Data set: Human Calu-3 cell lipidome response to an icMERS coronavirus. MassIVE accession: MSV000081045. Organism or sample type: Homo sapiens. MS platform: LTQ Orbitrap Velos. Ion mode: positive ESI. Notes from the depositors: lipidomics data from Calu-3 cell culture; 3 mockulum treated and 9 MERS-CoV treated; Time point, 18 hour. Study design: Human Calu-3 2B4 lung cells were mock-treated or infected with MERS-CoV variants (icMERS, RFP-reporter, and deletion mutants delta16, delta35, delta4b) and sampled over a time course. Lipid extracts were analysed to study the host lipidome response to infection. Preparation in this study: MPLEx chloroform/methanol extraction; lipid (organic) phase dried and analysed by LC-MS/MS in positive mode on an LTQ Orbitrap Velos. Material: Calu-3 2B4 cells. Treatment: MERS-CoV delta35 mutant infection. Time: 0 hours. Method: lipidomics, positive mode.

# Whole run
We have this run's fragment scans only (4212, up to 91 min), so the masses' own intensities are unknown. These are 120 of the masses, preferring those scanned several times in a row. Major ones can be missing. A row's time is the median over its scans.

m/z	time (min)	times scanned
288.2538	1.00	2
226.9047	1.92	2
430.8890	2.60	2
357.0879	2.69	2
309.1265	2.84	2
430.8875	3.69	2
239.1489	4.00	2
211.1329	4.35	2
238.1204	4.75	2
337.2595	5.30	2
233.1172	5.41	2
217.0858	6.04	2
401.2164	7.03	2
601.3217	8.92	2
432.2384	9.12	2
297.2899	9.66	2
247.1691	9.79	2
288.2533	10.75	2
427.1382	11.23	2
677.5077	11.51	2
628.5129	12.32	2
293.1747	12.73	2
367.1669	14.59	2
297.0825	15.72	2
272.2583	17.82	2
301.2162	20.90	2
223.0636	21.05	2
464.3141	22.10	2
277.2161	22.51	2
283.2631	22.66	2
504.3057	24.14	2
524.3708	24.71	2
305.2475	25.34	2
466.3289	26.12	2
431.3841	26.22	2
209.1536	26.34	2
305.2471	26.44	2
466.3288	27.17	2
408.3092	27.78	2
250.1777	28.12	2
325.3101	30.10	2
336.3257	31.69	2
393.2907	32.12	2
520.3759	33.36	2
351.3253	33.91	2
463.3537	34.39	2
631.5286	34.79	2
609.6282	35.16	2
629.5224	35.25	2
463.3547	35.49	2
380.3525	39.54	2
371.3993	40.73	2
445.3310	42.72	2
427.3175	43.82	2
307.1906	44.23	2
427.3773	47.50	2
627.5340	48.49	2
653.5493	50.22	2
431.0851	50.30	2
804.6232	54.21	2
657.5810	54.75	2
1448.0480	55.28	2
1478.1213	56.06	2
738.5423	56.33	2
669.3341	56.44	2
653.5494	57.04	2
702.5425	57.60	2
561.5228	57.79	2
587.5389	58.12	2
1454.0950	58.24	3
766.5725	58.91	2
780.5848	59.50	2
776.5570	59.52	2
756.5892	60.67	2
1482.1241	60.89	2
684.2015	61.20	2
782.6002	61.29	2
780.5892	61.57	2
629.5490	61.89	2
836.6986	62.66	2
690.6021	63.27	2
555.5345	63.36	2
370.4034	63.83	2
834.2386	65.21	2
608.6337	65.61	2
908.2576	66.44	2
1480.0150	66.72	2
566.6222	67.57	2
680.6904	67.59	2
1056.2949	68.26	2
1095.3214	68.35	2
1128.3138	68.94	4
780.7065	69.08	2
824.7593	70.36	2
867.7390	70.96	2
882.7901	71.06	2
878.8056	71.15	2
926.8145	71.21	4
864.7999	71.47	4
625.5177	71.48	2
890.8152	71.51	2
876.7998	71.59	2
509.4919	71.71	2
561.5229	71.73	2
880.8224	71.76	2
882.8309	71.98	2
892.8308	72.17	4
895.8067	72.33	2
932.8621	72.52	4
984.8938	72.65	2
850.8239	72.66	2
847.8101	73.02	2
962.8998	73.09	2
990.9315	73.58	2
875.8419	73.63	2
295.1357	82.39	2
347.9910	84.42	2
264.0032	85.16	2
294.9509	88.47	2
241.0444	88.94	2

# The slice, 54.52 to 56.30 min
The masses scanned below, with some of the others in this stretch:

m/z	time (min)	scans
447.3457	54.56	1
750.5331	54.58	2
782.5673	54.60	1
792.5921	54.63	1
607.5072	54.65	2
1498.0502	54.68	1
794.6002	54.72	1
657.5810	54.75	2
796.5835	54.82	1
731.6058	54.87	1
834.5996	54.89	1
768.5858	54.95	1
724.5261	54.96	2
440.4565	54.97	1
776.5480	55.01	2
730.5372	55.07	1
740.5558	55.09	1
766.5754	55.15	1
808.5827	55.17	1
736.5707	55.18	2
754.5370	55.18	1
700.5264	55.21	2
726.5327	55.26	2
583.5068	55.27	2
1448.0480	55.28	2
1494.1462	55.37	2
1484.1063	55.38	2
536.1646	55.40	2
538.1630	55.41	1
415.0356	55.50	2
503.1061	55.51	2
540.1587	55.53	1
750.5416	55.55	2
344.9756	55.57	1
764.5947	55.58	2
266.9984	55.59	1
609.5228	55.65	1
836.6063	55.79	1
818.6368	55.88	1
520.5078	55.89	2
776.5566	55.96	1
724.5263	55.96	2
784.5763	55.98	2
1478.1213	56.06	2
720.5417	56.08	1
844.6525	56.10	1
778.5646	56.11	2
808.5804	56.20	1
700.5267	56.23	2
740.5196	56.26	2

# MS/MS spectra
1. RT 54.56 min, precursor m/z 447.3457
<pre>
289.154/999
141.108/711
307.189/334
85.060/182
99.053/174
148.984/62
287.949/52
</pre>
C28H47O4+; most likely C28H46O4 as [M+H]+. No structure assigned. Some main peaks are unassigned, so the spectrum may be mixed.

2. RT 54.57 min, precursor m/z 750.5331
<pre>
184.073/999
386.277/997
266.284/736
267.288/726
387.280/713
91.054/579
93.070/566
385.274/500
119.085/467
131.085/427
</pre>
Low-mass fragments fit 131.085 C10H11+, 119.085 C9H11+, 93.070 C7H9+, 91.054 C7H7+.

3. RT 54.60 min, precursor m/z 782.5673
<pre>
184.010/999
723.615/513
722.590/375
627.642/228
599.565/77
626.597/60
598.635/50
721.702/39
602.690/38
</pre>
Ion formula probably C44H81NO8P+. A better scan would help confirm this.

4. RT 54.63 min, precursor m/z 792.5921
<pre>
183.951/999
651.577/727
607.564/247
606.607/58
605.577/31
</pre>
Ion formula probably C46H83NO7P+. A better scan would help confirm this.

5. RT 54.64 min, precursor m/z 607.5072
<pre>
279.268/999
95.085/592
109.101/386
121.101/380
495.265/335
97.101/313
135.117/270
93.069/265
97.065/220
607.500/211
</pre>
Ion formula probably C41H67O3+.
Peak assignments:
279.268 = C19H35O+
135.117 = C10H15+
121.101 = C9H13+
109.101 = C8H13+
97.101 = C7H13+
97.065 = C6H9O+
95.085 = C7H11+
93.069 = C7H9+

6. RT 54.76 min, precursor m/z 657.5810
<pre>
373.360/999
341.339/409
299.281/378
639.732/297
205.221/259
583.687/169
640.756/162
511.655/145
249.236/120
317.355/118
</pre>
Composition C43H77O4+; not identified further. A better scan would help confirm this.

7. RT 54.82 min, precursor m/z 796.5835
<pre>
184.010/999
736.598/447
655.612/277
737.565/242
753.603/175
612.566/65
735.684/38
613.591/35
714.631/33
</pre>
Ion formula probably C45H83NO8P+. A better scan would help confirm this.

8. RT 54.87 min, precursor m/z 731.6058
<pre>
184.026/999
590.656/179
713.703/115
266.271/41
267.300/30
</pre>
Ion formula probably C41H84N2O6P+. A better scan would help confirm this.

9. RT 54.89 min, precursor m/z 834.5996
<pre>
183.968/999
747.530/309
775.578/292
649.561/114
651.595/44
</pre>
Ion formula probably C48H85NO8P+. A better scan would help confirm this. Some main peaks are unassigned, so the spectrum may be mixed.

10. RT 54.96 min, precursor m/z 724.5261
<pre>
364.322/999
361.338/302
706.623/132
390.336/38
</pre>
Composition C41H75NO7P+; not identified further. A better scan would help confirm this.

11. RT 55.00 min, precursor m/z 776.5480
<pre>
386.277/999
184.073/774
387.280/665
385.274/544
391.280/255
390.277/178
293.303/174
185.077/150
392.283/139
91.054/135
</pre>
Ion formula probably C45H77NO7P+. What was isolated is the M+2 isotope of that ion. Estimated probability 0.77.

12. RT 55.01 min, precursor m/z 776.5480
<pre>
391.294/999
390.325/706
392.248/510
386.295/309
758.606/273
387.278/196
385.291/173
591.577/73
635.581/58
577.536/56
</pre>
Ion formula probably C45H77NO7P+. What was isolated is the M+2 isotope of that ion.

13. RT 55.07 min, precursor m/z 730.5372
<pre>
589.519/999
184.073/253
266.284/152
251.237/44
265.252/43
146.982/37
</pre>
Composition C40H77NO8P+; not identified further. Estimated probability 0.99.
Peak assignments:
589.519 = C38H69O4+ (C2H8NO4P lost)
266.284 = C18H36N+
265.252 = C18H33O+
251.237 = C17H31O+
184.073 = C5H15NO4P+

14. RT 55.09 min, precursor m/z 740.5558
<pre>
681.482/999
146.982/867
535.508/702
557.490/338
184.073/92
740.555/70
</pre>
Tentatively the lipid PC O-32:1 (C40H80NO7P, [M+Na]+). Estimated probability 0.55.
Peak assignments:
740.555 = precursor
681.482 = C37H71NaO7P+ (C3H9N lost)
535.508 = C35H67O3+
146.982 = C2H5NaO4P+

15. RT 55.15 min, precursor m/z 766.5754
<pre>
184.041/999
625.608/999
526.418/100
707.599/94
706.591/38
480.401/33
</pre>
Ion formula probably C44H81NO7P+. A better scan would help confirm this.

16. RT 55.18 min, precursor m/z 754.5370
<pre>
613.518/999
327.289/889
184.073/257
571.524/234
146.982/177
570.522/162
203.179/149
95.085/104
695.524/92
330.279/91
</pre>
Composition C42H77NO8P+; not identified further. Estimated probability 1.00. Likely class: Glycerophospholipids.
Peak assignments:
613.518 = C40H69O4+ (C2H8NO4P lost)
570.522 = C38H68NO2+ (C4H9O6P lost)
330.279 = C22H36NO+
327.289 = C20H39O3+
203.179 = C15H23+
184.073 = C5H15NO4P+
95.085 = C7H11+

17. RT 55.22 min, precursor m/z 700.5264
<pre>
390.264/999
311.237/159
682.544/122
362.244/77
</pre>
Composition C39H75NO7P+; not identified further. A better scan would help confirm this.

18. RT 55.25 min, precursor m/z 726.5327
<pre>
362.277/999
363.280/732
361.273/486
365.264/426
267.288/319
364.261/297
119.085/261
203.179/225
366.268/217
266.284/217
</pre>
Ion formula probably C41H75NO7P+. What was isolated is the M+2 isotope of that ion. Estimated probability 0.67.

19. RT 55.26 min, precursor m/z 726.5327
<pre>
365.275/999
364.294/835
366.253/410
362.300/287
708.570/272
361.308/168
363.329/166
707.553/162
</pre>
Ion formula probably C41H75NO7P+. What was isolated is the M+2 isotope of that ion.

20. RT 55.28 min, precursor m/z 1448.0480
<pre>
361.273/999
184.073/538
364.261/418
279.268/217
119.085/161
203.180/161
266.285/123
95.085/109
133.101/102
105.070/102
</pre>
Tentatively the lipid PE O-36:5 (C41H74NO7P, [2M+H]+). This ion alone may not settle the call. Estimated probability 0.52.
Peak assignments:
364.261 = C18H39NO4P+
361.273 = C23H37O3+
279.268 = C19H35O+
266.285 = C18H36N+
203.180 = C15H23+
184.073 = C5H15NO4P+
133.101 = C10H13+
119.085 = C9H11+
105.070 = C8H9+
95.085 = C7H11+

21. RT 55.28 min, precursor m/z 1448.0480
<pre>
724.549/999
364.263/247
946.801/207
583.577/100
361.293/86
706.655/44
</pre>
Ion formula probably C82H149N2O14P2+. This ion alone may not settle the call. Some main peaks are unassigned, so the spectrum may be mixed.

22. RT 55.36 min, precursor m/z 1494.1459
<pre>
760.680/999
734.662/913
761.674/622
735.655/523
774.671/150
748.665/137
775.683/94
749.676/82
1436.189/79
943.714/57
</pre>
Ion formula probably C80H164N2NaO16P2+. This ion alone may not settle the call. Some main peaks are unassigned, so the spectrum may be mixed.

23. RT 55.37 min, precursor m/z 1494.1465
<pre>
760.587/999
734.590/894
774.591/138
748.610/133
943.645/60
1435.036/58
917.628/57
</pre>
Ion formula probably C80H164N2NaO16P2+. This ion alone may not settle the call. Some main peaks are unassigned, so the spectrum may be mixed.

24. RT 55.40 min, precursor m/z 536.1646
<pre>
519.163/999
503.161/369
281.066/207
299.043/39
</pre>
Likely siloxane background ion. A better scan would help confirm this. Estimated probability 0.93.

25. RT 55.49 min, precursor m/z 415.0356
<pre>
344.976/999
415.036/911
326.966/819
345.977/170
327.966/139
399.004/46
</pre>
Likely inorganic or metal-containing ion. Estimated probability 0.80.

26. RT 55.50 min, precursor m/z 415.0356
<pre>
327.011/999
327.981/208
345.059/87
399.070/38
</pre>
Likely inorganic or metal-containing ion. A better scan would help confirm this. Estimated probability 0.78.

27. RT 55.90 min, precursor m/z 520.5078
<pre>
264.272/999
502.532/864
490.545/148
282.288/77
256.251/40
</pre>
Ion formula probably C34H66NO2+. A better scan would help confirm this. Some main peaks are unassigned, so the spectrum may be mixed.

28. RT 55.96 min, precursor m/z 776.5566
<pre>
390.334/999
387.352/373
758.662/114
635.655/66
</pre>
Ion formula probably C45H79NO7P+.

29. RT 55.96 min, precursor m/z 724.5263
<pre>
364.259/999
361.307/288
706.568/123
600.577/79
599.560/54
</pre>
Ion formula probably C41H75NO7P+.

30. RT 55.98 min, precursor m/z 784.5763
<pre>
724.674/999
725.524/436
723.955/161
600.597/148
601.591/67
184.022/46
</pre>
Ion formula probably C42H82NNaO8P+. What was isolated is the M+2 isotope of that ion.

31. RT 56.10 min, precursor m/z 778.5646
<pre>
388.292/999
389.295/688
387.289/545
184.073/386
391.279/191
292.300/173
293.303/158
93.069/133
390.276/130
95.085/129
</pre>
Low-mass fragments fit 95.085 C7H11+, 93.069 C7H9+.

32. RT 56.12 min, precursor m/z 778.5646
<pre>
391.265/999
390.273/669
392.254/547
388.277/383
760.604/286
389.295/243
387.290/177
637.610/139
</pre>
Ion formula probably C45H79NO7P+. What was isolated is the M+2 isotope of that ion.

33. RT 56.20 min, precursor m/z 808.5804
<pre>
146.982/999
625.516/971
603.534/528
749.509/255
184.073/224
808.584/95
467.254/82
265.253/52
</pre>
Tentatively the lipid PC 36:2 (C44H84NO8P, [M+Na]+). A better scan would help confirm this. Estimated probability 0.65.
Peak assignments:
808.584 = precursor
749.509 = C41H75NaO8P+ (C3H9N lost)
603.534 = C39H71O4+
467.254 = C23H41NaO6P+
265.253 = C18H33O+
146.982 = C2H5NaO4P+

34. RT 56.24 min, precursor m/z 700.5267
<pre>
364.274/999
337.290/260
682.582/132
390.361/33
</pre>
Composition C39H75NO7P+; not identified further. A better scan would help confirm this. Estimated probability 0.97.

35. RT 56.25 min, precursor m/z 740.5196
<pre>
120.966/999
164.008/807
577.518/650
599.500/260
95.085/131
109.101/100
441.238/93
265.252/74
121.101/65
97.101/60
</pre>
Composition C39H76NNaO8P+; not identified further. Estimated probability 0.93.
Peak assignments:
599.500 = C37H68NaO4+ (C2H8NO4P lost)
441.238 = C21H39NaO6P+
265.252 = C18H33O+
164.008 = C2H8NNaO4P+
121.101 = C9H13+
109.101 = C8H13+
97.101 = C7H13+
95.085 = C7H11+

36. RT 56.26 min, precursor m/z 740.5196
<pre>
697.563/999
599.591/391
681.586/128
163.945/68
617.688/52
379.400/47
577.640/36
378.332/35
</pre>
Composition C39H76NNaO8P+; not identified further. A better scan would help confirm this. Some main peaks are unassigned, so the spectrum may be mixed.

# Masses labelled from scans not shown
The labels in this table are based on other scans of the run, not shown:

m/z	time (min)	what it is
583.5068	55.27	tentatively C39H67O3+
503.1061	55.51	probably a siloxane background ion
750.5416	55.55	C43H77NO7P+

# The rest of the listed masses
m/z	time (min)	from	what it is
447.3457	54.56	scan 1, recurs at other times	probably C28H46O4 [M+H]+ (the spectrum may be mixed) (perhaps background, or a peak's tail)
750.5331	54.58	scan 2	unknown
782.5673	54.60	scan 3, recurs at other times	tentatively C44H81NO8P+ (perhaps background, or a peak's tail)
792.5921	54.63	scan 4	tentatively C46H83NO7P+
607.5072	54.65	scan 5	tentatively C41H67O3+
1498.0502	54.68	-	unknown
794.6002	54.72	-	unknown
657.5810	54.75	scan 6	probably C43H77O4+
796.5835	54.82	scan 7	tentatively C45H83NO8P+
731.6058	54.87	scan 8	tentatively C41H84N2O6P+
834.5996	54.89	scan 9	tentatively C48H85NO8P+ (the spectrum may be mixed)
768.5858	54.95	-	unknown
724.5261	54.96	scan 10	probably C41H75NO7P+
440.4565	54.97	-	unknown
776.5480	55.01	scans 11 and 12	perhaps an isotope peak of C45H77NO7P+
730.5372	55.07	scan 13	C40H77NO8P+
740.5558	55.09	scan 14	tentatively PC O-32:1, C40H80NO7P [M+Na]+
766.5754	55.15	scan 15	tentatively C44H81NO7P+
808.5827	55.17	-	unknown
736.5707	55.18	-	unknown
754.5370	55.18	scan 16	C42H77NO8P+
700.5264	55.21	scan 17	probably C39H75NO7P+
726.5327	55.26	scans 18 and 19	perhaps an isotope peak of C41H75NO7P+
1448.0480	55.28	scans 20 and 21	tentatively PE O-36:5, C41H74NO7P [2M+H]+
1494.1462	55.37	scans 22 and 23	tentatively C80H164N2NaO16P2+ (the spectrum may be mixed)
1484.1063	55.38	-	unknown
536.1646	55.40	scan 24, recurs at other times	probably a siloxane background ion (perhaps background, or a peak's tail)
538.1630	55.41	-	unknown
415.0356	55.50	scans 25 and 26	probably an inorganic or metal-containing ion
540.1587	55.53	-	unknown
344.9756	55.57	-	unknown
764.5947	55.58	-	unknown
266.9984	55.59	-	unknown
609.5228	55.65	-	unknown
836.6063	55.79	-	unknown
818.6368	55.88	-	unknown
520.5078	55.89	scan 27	tentatively C34H66NO2+ (the spectrum may be mixed)
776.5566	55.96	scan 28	tentatively C45H79NO7P+
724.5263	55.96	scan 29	tentatively C41H75NO7P+
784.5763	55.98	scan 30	perhaps an isotope peak of C42H82NNaO8P+
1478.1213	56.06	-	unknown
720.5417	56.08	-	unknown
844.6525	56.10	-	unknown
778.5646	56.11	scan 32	perhaps an isotope peak of C45H79NO7P+
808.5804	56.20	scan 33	tentatively PC 36:2, C44H84NO8P [M+Na]+
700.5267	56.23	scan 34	probably C39H75NO7P+
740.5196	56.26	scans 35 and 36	C39H76NNaO8P+